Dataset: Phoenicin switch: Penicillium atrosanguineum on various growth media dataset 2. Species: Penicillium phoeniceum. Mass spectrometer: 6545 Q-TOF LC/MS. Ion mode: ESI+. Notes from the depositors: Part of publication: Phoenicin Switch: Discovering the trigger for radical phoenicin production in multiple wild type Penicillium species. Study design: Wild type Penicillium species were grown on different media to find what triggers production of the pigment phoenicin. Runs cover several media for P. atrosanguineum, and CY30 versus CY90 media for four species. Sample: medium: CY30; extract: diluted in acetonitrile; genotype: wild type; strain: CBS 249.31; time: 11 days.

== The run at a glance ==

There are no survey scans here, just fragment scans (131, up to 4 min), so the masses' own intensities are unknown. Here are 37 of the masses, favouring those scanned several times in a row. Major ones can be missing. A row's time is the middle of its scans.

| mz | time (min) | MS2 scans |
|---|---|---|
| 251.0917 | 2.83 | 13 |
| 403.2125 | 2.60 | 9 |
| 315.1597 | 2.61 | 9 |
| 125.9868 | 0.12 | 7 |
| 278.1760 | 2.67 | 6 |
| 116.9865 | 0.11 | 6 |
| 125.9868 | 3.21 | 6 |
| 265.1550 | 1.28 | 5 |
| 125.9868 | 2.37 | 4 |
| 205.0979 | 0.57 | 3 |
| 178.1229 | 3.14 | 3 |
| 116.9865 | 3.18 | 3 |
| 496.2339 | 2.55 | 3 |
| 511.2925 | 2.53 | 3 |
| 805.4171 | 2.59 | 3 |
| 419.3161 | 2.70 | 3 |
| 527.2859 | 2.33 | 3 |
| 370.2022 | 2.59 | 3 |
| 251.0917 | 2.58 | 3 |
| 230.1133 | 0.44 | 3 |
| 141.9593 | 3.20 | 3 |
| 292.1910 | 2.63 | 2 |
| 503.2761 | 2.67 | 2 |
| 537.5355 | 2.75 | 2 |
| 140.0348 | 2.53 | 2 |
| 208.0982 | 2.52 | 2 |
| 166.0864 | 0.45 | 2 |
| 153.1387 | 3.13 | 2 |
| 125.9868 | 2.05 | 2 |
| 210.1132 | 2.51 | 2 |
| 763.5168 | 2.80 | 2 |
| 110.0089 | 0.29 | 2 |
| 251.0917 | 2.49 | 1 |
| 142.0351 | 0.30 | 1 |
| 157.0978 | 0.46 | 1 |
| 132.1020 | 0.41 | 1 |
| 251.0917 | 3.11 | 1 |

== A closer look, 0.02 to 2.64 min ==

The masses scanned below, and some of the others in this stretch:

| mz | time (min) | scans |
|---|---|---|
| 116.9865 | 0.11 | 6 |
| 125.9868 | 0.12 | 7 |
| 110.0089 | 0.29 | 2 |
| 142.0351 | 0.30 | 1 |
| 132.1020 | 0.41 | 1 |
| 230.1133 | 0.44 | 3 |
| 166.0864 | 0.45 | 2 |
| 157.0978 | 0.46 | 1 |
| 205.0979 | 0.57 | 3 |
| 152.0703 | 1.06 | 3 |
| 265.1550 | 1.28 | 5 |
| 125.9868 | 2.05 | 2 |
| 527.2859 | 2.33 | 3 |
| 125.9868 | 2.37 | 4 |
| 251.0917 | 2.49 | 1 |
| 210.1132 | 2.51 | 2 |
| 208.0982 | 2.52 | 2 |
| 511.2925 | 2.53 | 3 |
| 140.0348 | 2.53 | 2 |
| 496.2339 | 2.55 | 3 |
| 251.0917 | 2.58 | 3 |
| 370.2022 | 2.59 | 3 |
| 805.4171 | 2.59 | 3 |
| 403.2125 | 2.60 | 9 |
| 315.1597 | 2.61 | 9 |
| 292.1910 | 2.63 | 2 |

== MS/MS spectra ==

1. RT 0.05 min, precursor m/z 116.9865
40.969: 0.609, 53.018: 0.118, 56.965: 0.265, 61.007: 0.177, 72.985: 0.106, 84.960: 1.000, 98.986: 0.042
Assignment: Likely inorganic or metal-containing ion. (p = 0.80)

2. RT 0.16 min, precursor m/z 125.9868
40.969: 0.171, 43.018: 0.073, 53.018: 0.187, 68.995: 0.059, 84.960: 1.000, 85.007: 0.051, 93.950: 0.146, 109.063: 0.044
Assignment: Likely inorganic or metal-containing ion. (p = 0.80)

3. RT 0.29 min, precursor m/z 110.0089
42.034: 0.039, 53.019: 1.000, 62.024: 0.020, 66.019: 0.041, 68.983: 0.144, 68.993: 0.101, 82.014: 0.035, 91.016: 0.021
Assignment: Likely inorganic or metal-containing ion. This scan alone may not settle the call. (p = 0.75)

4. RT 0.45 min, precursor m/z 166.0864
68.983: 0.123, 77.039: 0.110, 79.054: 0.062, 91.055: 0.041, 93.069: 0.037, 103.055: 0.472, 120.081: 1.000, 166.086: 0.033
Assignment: Putatively Phenylalanine (C9H11NO2, [M+H]+): NC(Cc1ccccc1)C(=O)O. Compound class: Carboxylic acids and derivatives.
Peaks: 77.039 C6H5+ phenyl; 79.054 C6H7+ (*c1ccccc1); 91.055 C7H7+ benzyl/tropylium; 93.069 C7H9+ (*Cc1ccccc1); 103.055 C8H7+ loss of CH5NO2; 120.081 C8H10N+ phenylalanine immonium; 166.086 C9H12NO2+ precursor

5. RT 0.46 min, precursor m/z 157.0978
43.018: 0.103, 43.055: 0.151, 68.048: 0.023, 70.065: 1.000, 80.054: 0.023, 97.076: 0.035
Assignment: Likely formula C7H12N2O2 ([M+H]+, ion C7H13N2O2+). (p = 0.82).
Ranked candidates for C7H12N2O2 [M+H]+: 0.07 CC(=O)NC1CCCNC1=O; 0.04 1-acetylpyrrolidine-2-carboxamide, CC(=O)N1CCCC1C(N)=O; 0.89 something else
Peaks: 43.018 C2H3O+ loss of C5H10N2O; 43.055 C3H7+ loss of C4H6N2O2; 70.065 C4H8N+ loss of C3H5NO2

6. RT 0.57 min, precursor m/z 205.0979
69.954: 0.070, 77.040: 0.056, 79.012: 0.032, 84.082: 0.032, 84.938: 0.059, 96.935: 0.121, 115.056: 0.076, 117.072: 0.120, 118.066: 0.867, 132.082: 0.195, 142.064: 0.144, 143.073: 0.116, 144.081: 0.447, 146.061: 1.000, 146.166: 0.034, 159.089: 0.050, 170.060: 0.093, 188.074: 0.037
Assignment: Tryptophan, C11H12N2O2, [M+H]+, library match (level 2). SMILES NC(Cc1c[nH]c2ccccc12)C(=O)O.
Peaks: 115.056 C9H7+ loss of C2H6N2O2; 118.066 C8H8N+ (*c1c[nH]c2ccccc12); 132.082 C9H10N+ (*Cc1c[nH]c2ccccc12); 142.064 C10H8N+ loss of CH5NO2; 144.081 C10H10N+ loss of CH3NO2; 146.061 C9H8NO+ loss of C2H5NO; 170.060 C11H8NO+ loss of H2O + NH3

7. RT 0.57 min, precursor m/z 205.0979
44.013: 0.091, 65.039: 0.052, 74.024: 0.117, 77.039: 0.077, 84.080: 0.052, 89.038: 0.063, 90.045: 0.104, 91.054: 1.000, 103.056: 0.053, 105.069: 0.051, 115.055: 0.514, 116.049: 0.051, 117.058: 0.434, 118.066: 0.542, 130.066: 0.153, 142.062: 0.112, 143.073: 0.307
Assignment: Likely formula C11H12N2O2 ([M+H]+, ion C11H13N2O2+). (p = 0.94).
Peaks: 44.013 CH2NO+ loss of C10H11NO; 65.039 C5H5+ loss of C6H8N2O2; 74.024 C2H4NO2+ loss of C9H9N; 77.039 C6H5+ loss of C5H8N2O2; 84.080 C5H10N+ loss of C6H3NO2; 89.038 C7H5+ loss of C4H8N2O2; 91.054 C7H7+ loss of C4H6N2O2; 105.069 C8H9+ loss of C3H4N2O2; 115.055 C9H7+ loss of C2H6N2O2; 116.049 C8H6N+ loss of C3H7NO2; 118.066 C8H8N+ loss of C3H5NO2; 130.066 C9H8N+ loss of C2H5NO2

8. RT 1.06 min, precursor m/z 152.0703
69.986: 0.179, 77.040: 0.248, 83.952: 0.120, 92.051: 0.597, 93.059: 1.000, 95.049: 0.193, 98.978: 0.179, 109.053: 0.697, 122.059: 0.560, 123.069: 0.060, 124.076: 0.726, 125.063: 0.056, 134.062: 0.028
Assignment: Ion formula C8H10NO2+; adduct and structure open. (p = 1.00). Likely class: Benzene and substituted derivatives.
Peaks: 77.040 C6H5+ loss of C2H5NO2; 92.051 C6H6N+ loss of C2H4O2; 95.049 C6H7O+ loss of C2H3NO; 122.059 C7H8NO+ loss of CH2O; 124.076 C7H10NO+ loss of CO

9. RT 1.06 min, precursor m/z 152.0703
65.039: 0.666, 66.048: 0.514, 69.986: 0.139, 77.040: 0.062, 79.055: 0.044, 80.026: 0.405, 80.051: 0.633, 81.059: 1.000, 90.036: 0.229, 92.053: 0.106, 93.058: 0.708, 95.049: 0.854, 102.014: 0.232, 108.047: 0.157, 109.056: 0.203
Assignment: Likely formula C8H9NO2 ([M+H]+, ion C8H10NO2+). (p = 0.98).
Ranked candidates for C8H9NO2 [M+H]+: 0.09 N-(4-methoxyphenyl)formamide, COc1ccc(NC=O)cc1; 0.05 3-(1,2-dihydropyridin-6-yl)-3-oxopropanal, O=CCC(=O)C1=CC=CCN1; 0.86 something else
Peaks: 65.039 C5H5+ loss of C3H5NO2; 77.040 C6H5+ loss of C2H5NO2; 79.055 C6H7+ loss of C2H3NO2; 80.051 C5H6N+ loss of C3H4O2; 95.049 C6H7O+ loss of C2H3NO

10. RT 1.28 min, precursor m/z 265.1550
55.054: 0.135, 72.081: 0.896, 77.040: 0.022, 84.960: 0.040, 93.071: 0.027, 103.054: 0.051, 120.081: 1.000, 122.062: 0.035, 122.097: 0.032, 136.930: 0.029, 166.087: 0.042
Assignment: [M+H]+ of Valylphenylalanine (C14H20N2O3); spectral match. CC(C)C(N)C(=O)NC(Cc1ccccc1)C(=O)O.
Peaks: 72.081 C4H10N+ valine immonium; 93.071 C7H9+ (*Cc1ccccc1); 103.054 C8H7+ loss of C6H14N2O3; 120.081 C8H10N+ phenylalanine immonium; 166.087 C9H12NO2+ (*NC(Cc1ccccc1)C(=O)O)

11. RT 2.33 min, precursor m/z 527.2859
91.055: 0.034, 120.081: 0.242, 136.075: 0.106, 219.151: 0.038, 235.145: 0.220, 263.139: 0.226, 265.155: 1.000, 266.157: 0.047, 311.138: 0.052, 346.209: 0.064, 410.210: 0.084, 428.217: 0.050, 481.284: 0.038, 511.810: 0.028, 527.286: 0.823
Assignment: Likely formula C28H38N4O6 ([M+H]+, ion C28H39N4O6+). (p = 0.99).
Ranked candidates for C28H38N4O6 [M+H]+: 0.18 CC(C)C(N)C(=O)NC(Cc1ccc(O)cc1)C(=O)NC(Cc1ccccc1)C(=O)NC(C(=O)O)C(C)C (in silico); 0.82 something else
Peaks: 120.081 C8H10N+; 136.075 C8H10NO+; 263.139 C14H19N2O3+; 265.155 C14H21N2O3+; 311.138 C18H19N2O3+; 428.217 C23H30N3O5+ loss of C5H9NO; 527.286 C28H39N4O6+ precursor

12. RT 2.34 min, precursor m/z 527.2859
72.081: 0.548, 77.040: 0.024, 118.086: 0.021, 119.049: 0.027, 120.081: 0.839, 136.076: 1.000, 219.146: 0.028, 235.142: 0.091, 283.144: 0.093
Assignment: Ion formula C28H39N4O6+; adduct and structure open. (p = 1.00). Likely class: Polypeptides.
Peaks: 72.081 C4H10N+; 120.081 C8H10N+; 136.076 C8H10NO+

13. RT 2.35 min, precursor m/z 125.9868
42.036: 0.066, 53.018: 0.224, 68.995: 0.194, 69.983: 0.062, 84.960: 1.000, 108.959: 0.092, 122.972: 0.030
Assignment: Likely inorganic or metal-containing ion. This scan alone may not settle the call. (p = 0.71)

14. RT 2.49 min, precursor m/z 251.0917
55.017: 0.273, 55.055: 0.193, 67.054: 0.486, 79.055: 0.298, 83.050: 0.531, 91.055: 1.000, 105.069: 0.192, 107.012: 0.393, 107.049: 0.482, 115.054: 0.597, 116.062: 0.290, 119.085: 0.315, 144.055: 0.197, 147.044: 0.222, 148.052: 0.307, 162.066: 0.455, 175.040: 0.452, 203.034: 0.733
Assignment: Citrinin, CC1=C2C(=COC(C)C2C)C(O)=C(C(=O)O)C1=O; C13H14O5, [M+H]+. No standard was run. (p = 0.95).
Ranked candidates for C13H14O5 [M+H]+: 0.95 Citrinin, CC1=C2C(=COC(C)C2C)C(O)=C(C(=O)O)C1=O; 0.05 something else
Peaks: 55.017 C3H3O+ loss of C10H12O4; 55.055 C4H7+ loss of C9H8O5; 67.054 C5H7+ loss of C8H8O5; 79.055 C6H7+ loss of C7H8O5; 83.050 C5H7O+ loss of C8H8O4; 91.055 C7H7+ loss of C6H8O5; 105.069 C8H9+ loss of C5H6O5; 107.049 C7H7O+ loss of C6H8O4; 115.054 C9H7+ loss of C4H8O5; 119.085 C9H11+ loss of C4H4O5; 147.044 C9H7O2+ loss of C4H8O3; 175.040 C10H7O3+ loss of C3H8O2; 203.034 C11H7O4+

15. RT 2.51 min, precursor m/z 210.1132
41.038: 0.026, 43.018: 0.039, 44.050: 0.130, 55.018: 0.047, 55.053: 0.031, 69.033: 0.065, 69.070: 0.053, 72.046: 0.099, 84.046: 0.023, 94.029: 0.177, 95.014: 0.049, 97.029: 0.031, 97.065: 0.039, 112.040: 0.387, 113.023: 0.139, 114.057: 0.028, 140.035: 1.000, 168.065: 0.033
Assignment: Tentative composition C11H16NO3+. (p = 0.68).
Peaks: 44.050 C2H6N+ loss of C9H10O3; 55.018 C3H3O+ loss of C8H13NO2; 69.033 C4H5O+ loss of C7H11NO2; 69.070 C5H9+ loss of C6H7NO3; 72.046 C3H6NO+ loss of C8H10O2; 94.029 C5H4NO+ loss of C6H12O2; 95.014 C5H3O2+ loss of C6H13NO; 112.040 C5H6NO2+ loss of C6H10O; 113.023 C5H5O3+ loss of C6H11N; 140.035 C6H6NO3+ loss of C5H10

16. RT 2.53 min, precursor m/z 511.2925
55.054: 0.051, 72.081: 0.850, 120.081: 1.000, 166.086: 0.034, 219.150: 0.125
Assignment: Ion formula C28H39N4O5+; adduct and structure open. (p = 1.00). Likely class: Polypeptides.
Peaks: 55.054 C4H7+; 72.081 C4H10N+; 120.081 C8H10N+; 219.150 C13H19N2O+

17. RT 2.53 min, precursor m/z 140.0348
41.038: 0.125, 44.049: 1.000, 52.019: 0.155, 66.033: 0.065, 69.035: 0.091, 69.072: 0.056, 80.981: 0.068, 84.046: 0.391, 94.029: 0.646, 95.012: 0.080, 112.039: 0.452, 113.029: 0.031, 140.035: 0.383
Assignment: Ion formula C6H6NO3+; adduct and structure open. (p = 0.92).
Peaks: 41.038 C3H5+ loss of C3HNO3; 52.019 C3H2N+ loss of C3H4O3; 66.033 C4H4N+ loss of C2H2O3; 84.046 C4H6NO+ loss of C2O2; 94.029 C5H4NO+ loss of CH2O2; 95.012 C5H3O2+ loss of CH3NO; 112.039 C5H6NO2+ loss of CO; 140.035 C6H6NO3+ precursor

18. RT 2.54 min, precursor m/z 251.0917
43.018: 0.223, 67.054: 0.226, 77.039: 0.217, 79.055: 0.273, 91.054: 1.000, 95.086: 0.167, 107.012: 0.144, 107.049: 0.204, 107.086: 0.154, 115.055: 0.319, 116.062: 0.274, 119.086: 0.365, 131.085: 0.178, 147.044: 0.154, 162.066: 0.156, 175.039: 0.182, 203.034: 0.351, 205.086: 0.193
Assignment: Citrinin, CC1=C2C(=COC(C)C2C)C(O)=C(C(=O)O)C1=O; C13H14O5, [M+H]+. No standard was run. (p = 0.99). Likely class: Benzopyrans.
Ranked candidates for C13H14O5 [M+H]+: 0.99 Citrinin, CC1=C2C(=COC(C)C2C)C(O)=C(C(=O)O)C1=O; 0.01 something else
Peaks: 43.018 C2H3O+; 67.054 C5H7+ loss of C8H8O5; 77.039 C6H5+ loss of C7H10O5; 79.055 C6H7+ loss of C7H8O5; 91.054 C7H7+ loss of C6H8O5; 95.086 C7H11+ loss of C6H4O5; 107.049 C7H7O+ loss of C6H8O4; 107.086 C8H11+ loss of C5H4O5; 115.055 C9H7+ loss of C4H8O5; 119.086 C9H11+ loss of C4H4O5; 131.085 C10H11+ loss of C3H4O5; 147.044 C9H7O2+ loss of C4H8O3; 175.039 C10H7O3+ loss of C3H8O2; 203.034 C11H7O4+; 205.086 C12H13O3+ loss of CH2O2

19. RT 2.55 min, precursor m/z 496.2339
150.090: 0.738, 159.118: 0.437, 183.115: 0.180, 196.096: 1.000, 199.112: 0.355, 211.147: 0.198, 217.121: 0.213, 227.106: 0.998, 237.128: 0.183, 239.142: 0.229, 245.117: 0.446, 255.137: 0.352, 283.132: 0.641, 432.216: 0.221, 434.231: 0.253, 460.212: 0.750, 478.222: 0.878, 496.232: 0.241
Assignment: Ion formula C28H34NO7+; adduct and structure open. (p = 0.92).
Peaks: 150.090 C9H12NO+; 159.118 C12H15+; 183.115 C14H15+; 196.096 C10H14NO3+; 199.112 C14H15O+; 211.147 C16H19+; 217.121 C14H17O2+; 227.106 C15H15O2+; 237.128 C17H17O+; 239.142 C17H19O+; 245.117 C15H17O3+; 255.137 C17H19O2+; 283.132 C18H19O3+; 432.216 C27H30NO4+ loss of CH2O2 + H2O; 434.231 C27H32NO4+ loss of CH2O3; 460.212 C28H30NO5+ loss of 2 H2O; 478.222 C28H32NO6+ loss of H2O; 496.232 C28H34NO7+ precursor

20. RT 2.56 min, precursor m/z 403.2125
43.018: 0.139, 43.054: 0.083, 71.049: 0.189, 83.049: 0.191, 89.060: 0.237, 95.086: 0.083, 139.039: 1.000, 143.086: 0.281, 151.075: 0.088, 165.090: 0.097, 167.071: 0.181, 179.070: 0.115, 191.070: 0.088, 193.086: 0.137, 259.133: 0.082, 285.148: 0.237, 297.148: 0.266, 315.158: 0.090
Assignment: Ion formula C23H31O6+; adduct and structure open. (p = 1.00).
Peaks: 43.018 C2H3O+; 43.054 C3H7+; 71.049 C4H7O+; 83.049 C5H7O+; 95.086 C7H11+; 139.039 C7H7O3+; 143.086 C11H11+; 151.075 C9H11O2+; 165.090 C10H13O2+; 167.071 C9H11O3+; 179.070 C10H11O3+; 191.070 C11H11O3+; 193.086 C11H13O3+; 259.133 C16H19O3+ loss of C7H12O3; 285.148 C18H21O3+ loss of C5H10O3; 297.148 C19H21O3+ loss of C4H10O3; 315.158 C19H23O4+ loss of C4H8O2

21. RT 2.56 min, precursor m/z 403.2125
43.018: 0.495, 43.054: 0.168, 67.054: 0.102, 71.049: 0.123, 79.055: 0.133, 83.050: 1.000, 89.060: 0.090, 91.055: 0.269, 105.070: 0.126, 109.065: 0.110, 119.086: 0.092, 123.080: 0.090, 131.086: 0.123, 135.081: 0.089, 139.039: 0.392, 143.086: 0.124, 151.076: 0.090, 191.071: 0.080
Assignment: Ion formula C23H31O6+; adduct and structure open. (p = 1.00). Likely class: Pyrans.
Peaks: 43.018 C2H3O+; 43.054 C3H7+; 67.054 C5H7+; 71.049 C4H7O+; 79.055 C6H7+; 83.050 C5H7O+; 91.055 C7H7+; 105.070 C8H9+; 109.065 C7H9O+; 119.086 C9H11+; 123.080 C8H11O+; 131.086 C10H11+; 135.081 C9H11O+; 139.039 C7H7O3+; 143.086 C11H11+; 151.076 C9H11O2+; 191.071 C11H11O3+

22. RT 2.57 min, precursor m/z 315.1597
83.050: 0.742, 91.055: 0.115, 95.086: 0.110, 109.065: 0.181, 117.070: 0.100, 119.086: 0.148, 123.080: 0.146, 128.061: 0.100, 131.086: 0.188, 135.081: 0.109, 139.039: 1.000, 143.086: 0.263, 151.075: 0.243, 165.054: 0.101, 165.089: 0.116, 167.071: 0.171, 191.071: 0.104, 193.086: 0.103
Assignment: Ion formula C19H23O4+; adduct and structure open. May be an in-source fragment. (p = 0.99).
Peaks: 83.050 C5H7O+; 91.055 C7H7+; 95.086 C7H11+; 109.065 C7H9O+; 117.070 C9H9+ loss of C10H14O4; 119.086 C9H11+ loss of C10H12O4; 123.080 C8H11O+ loss of C11H12O3; 131.086 C10H11+ loss of C9H12O4; 135.081 C9H11O+ loss of C10H12O3; 139.039 C7H7O3+ loss of C12H16O; 143.086 C11H11+ loss of C8H12O4; 151.075 C9H11O2+ loss of C10H12O2; 165.054 C9H9O3+ loss of C10H14O; 165.089 C10H13O2+ loss of C9H10O2; 167.071 C9H11O3+ loss of C10H12O; 191.071 C11H11O3+ loss of C8H12O; 193.086 C11H13O3+ loss of C8H10O

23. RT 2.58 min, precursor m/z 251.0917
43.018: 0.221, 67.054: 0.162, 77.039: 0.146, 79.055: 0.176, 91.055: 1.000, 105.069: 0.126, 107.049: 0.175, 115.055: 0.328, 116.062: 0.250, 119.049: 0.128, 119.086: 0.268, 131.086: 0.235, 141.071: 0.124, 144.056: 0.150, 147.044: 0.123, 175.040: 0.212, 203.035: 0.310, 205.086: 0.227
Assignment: Citrinin, CC1=C2C(=COC(C)C2C)C(O)=C(C(=O)O)C1=O; C13H14O5, [M+H]+. No standard was run. (p = 0.99). Likely class: Benzopyrans.
Ranked candidates for C13H14O5 [M+H]+: 0.99 Citrinin, CC1=C2C(=COC(C)C2C)C(O)=C(C(=O)O)C1=O; 0.01 something else
Peaks: 43.018 C2H3O+; 67.054 C5H7+ loss of C8H8O5; 77.039 C6H5+ loss of C7H10O5; 79.055 C6H7+ loss of C7H8O5; 91.055 C7H7+ loss of C6H8O5; 105.069 C8H9+ loss of C5H6O5; 107.049 C7H7O+ loss of C6H8O4; 115.055 C9H7+ loss of C4H8O5; 119.049 C8H7O+ loss of C5H8O4; 119.086 C9H11+ loss of C4H4O5; 131.086 C10H11+ loss of C3H4O5; 141.071 C11H9+ loss of C2H6O5; 147.044 C9H7O2+ loss of C4H8O3; 175.040 C10H7O3+ loss of C3H8O2; 203.035 C11H7O4+; 205.086 C12H13O3+ loss of CH2O2

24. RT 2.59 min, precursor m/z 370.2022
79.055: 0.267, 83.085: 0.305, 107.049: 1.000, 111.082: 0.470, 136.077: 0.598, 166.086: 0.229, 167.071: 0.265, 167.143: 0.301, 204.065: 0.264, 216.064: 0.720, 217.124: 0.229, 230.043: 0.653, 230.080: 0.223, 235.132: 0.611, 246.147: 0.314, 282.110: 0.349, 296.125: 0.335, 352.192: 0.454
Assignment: Formula candidates: C22H28NO4+ 0.88; C17H33NNaO4S+ 0.09. The first would be C22H27NO4 as [M+H]+. Under C22H28NO4+: fragments: 352.192 C22H26NO3+, 296.125 C18H18NO3+, 282.110 C17H16NO3+, 246.147 C15H20NO2+, 235.132 C14H19O3+, 230.080 C13H12NO3+, 230.043 C12H8NO4+, 217.124 C14H17O2+, 216.064 C12H10NO3+, 204.065 C11H10NO3+, 167.143 C11H19O+, 167.071 C9H11O3+, 166.086 C9H12NO2+, 136.077 C8H10NO+, 111.082 C7H11O+, 107.049 C7H7O+, 83.085 C6H11+, 79.055 C6H7+. Losses from the precursor: H2O to 352.192.

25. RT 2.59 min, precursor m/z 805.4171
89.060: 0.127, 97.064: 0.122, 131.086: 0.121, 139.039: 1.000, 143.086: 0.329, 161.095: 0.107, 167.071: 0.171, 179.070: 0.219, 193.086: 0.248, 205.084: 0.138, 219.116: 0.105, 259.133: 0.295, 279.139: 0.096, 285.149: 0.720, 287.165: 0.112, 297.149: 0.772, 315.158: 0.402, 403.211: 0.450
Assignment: Tentative composition C46H61O12+. (p = 0.82).
Peaks: 97.064 C6H9O+; 131.086 C10H11+; 139.039 C7H7O3+; 143.086 C11H11+; 161.095 C11H13O+; 167.071 C9H11O3+; 179.070 C10H11O3+; 193.086 C11H13O3+; 205.084 C12H13O3+; 219.116 C17H15+; 259.133 C16H19O3+; 279.139 C19H19O2+; 285.149 C18H21O3+; 287.165 C18H23O3+; 297.149 C19H21O3+; 315.158 C19H23O4+; 403.211 C23H31O6+

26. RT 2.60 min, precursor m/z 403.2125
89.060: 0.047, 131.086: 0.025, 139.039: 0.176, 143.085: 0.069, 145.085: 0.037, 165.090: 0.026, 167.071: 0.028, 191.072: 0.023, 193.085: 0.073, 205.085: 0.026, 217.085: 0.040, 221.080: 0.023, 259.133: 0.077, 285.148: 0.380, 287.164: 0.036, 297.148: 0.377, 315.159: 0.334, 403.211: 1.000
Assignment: Ion formula C23H31O6+; adduct and structure open. (p = 1.00). Likely class: Pyrans.
Peaks: 131.086 C10H11+; 139.039 C7H7O3+; 143.085 C11H11+; 145.085 C7H13O3+; 165.090 C10H13O2+; 167.071 C9H11O3+; 191.072 C11H11O3+; 193.085 C11H13O3+; 205.085 C12H13O3+ loss of C11H18O3; 217.085 C13H13O3+ loss of C10H18O3; 221.080 C12H13O4+ loss of C11H18O2; 259.133 C16H19O3+ loss of C7H12O3; 285.148 C18H21O3+ loss of C5H10O3; 287.164 C18H23O3+ loss of C5H8O3; 297.148 C19H21O3+ loss of C4H10O3; 315.159 C19H23O4+ loss of C4H8O2; 403.211 C23H31O6+ precursor

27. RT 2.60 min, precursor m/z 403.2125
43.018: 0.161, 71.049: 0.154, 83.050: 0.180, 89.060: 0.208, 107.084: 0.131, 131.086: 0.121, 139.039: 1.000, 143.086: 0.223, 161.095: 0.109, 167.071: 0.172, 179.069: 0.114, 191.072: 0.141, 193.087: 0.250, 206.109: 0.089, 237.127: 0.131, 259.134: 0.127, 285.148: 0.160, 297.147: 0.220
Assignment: Ion formula C23H31O6+; adduct and structure open. (p = 1.00).
Peaks: 43.018 C2H3O+; 71.049 C4H7O+; 83.050 C5H7O+; 107.084 C8H11+; 131.086 C10H11+; 139.039 C7H7O3+; 143.086 C11H11+; 161.095 C11H13O+; 167.071 C9H11O3+; 179.069 C10H11O3+; 191.072 C11H11O3+; 193.087 C11H13O3+; 237.127 C17H17O+ loss of C6H14O5; 259.134 C16H19O3+ loss of C7H12O3; 285.148 C18H21O3+ loss of C5H10O3; 297.147 C19H21O3+ loss of C4H10O3

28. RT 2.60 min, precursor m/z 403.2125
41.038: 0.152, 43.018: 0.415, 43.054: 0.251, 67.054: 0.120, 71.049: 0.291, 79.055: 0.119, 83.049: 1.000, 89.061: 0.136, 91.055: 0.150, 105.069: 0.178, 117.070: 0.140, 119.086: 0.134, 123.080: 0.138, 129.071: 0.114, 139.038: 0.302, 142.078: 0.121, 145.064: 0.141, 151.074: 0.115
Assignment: Ion formula C23H31O6+; adduct and structure open. (p = 1.00).
Peaks: 41.038 C3H5+; 43.018 C2H3O+; 43.054 C3H7+; 67.054 C5H7+; 71.049 C4H7O+; 79.055 C6H7+; 83.049 C5H7O+; 91.055 C7H7+; 105.069 C8H9+; 117.070 C9H9+; 119.086 C9H11+; 123.080 C8H11O+; 129.071 C10H9+; 139.038 C7H7O3+; 145.064 C10H9O+; 151.074 C9H11O2+

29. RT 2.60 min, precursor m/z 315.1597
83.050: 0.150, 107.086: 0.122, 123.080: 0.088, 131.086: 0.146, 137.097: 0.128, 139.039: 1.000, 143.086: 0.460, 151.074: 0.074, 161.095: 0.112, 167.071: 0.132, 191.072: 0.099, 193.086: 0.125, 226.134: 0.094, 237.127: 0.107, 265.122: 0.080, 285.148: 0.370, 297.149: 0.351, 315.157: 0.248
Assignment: Ion formula C19H23O4+; adduct and structure open. May be an in-source fragment. (p = 0.99).
Peaks: 83.050 C5H7O+; 107.086 C8H11+; 123.080 C8H11O+ loss of C11H12O3; 131.086 C10H11+ loss of C9H12O4; 137.097 C9H13O+ loss of C10H10O3; 139.039 C7H7O3+ loss of C12H16O; 143.086 C11H11+ loss of C8H12O4; 151.074 C9H11O2+ loss of C10H12O2; 161.095 C11H13O+ loss of C8H10O3; 167.071 C9H11O3+ loss of C10H12O; 193.086 C11H13O3+ loss of C8H10O; 237.127 C17H17O+ loss of C2H6O3; 265.122 C18H17O2+; 285.148 C18H21O3+ loss of CH2O; 297.149 C19H21O3+ loss of H2O; 315.157 C19H23O4+ precursor

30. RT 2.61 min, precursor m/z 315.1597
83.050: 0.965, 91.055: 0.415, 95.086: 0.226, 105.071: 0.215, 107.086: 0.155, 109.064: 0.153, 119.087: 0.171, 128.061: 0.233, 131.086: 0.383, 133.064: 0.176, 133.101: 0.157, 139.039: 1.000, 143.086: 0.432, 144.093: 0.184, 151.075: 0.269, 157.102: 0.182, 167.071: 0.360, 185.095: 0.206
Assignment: Ion formula C19H23O4+; adduct and structure open. May be an in-source fragment. (p = 0.99).
Peaks: 83.050 C5H7O+; 91.055 C7H7+; 95.086 C7H11+; 105.071 C8H9+; 107.086 C8H11+; 109.064 C7H9O+; 119.087 C9H11+ loss of C10H12O4; 131.086 C10H11+ loss of C9H12O4; 133.064 C9H9O+ loss of C10H14O3; 133.101 C10H13+ loss of C9H10O4; 139.039 C7H7O3+ loss of C12H16O; 143.086 C11H11+ loss of C8H12O4; 151.075 C9H11O2+ loss of C10H12O2; 157.102 C12H13+ loss of C7H10O4; 167.071 C9H11O3+ loss of C10H12O; 185.095 C13H13O+ loss of C6H10O3

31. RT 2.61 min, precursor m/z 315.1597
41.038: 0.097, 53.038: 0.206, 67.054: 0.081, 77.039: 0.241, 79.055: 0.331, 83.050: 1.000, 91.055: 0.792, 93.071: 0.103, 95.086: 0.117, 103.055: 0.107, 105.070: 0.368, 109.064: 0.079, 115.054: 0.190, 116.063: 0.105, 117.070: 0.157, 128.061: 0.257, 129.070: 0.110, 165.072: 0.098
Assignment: Level 3: related to the [M+H]+ ion of Androst-4-ene-3, 6, 17-trione, CC12CCC3C(CC(=O)C4=CC(=O)CCC43C)C1CCC2=O, with +O -H2 (+13.9793 Da). Formula C19H22O4, [M+H]+. Treat the relationship as a lead only.
Peaks: 53.038 C4H5+; 67.054 C5H7+; 77.039 C6H5+; 79.055 C6H7+; 83.050 C5H7O+; 91.055 C7H7+; 93.071 C7H9+; 95.086 C7H11+; 103.055 C8H7+; 105.070 C8H9+; 109.064 C7H9O+; 115.054 C9H7+; 117.070 C9H9+ loss of C10H14O4; 129.070 C10H9+ loss of C9H14O4

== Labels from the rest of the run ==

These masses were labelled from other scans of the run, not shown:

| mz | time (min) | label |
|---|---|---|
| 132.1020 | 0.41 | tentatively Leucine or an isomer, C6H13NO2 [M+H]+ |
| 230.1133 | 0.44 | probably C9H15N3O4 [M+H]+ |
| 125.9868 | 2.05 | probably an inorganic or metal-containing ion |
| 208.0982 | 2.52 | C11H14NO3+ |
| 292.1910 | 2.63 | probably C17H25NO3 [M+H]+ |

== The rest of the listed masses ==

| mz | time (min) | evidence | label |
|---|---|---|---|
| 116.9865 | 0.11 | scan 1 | probably an inorganic or metal-containing ion |
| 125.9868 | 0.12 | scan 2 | probably an inorganic or metal-containing ion |
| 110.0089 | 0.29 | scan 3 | probably an inorganic or metal-containing ion |
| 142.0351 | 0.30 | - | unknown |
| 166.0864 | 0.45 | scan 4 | putatively Phenylalanine, C9H11NO2 [M+H]+ |
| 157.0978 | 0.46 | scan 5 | probably C7H12N2O2 [M+H]+ |
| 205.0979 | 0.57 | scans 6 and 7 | putatively Tryptophan, C11H12N2O2 [M+H]+ |
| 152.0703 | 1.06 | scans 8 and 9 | probably C8H9NO2 [M+H]+ |
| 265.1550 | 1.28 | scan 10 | putatively Valylphenylalanine, C14H20N2O3 [M+H]+ |
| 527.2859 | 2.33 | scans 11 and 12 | probably C28H38N4O6 [M+H]+ |
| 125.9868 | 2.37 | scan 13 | probably an inorganic or metal-containing ion |
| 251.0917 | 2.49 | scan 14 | Citrinin, C13H14O5 [M+H]+ |
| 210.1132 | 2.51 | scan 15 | tentatively C11H16NO3+ |
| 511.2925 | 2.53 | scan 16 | C28H39N4O5+ |
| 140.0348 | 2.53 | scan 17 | C6H6NO3+ |
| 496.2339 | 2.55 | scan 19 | C28H34NO7+ |
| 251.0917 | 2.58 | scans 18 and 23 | Citrinin, C13H14O5 [M+H]+ |
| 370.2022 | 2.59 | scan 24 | unknown |
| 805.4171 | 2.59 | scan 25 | tentatively C46H61O12+ |
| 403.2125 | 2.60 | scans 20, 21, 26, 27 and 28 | C23H31O6+ |
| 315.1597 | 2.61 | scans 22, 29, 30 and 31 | probably C19H22O4 [M+H]+ |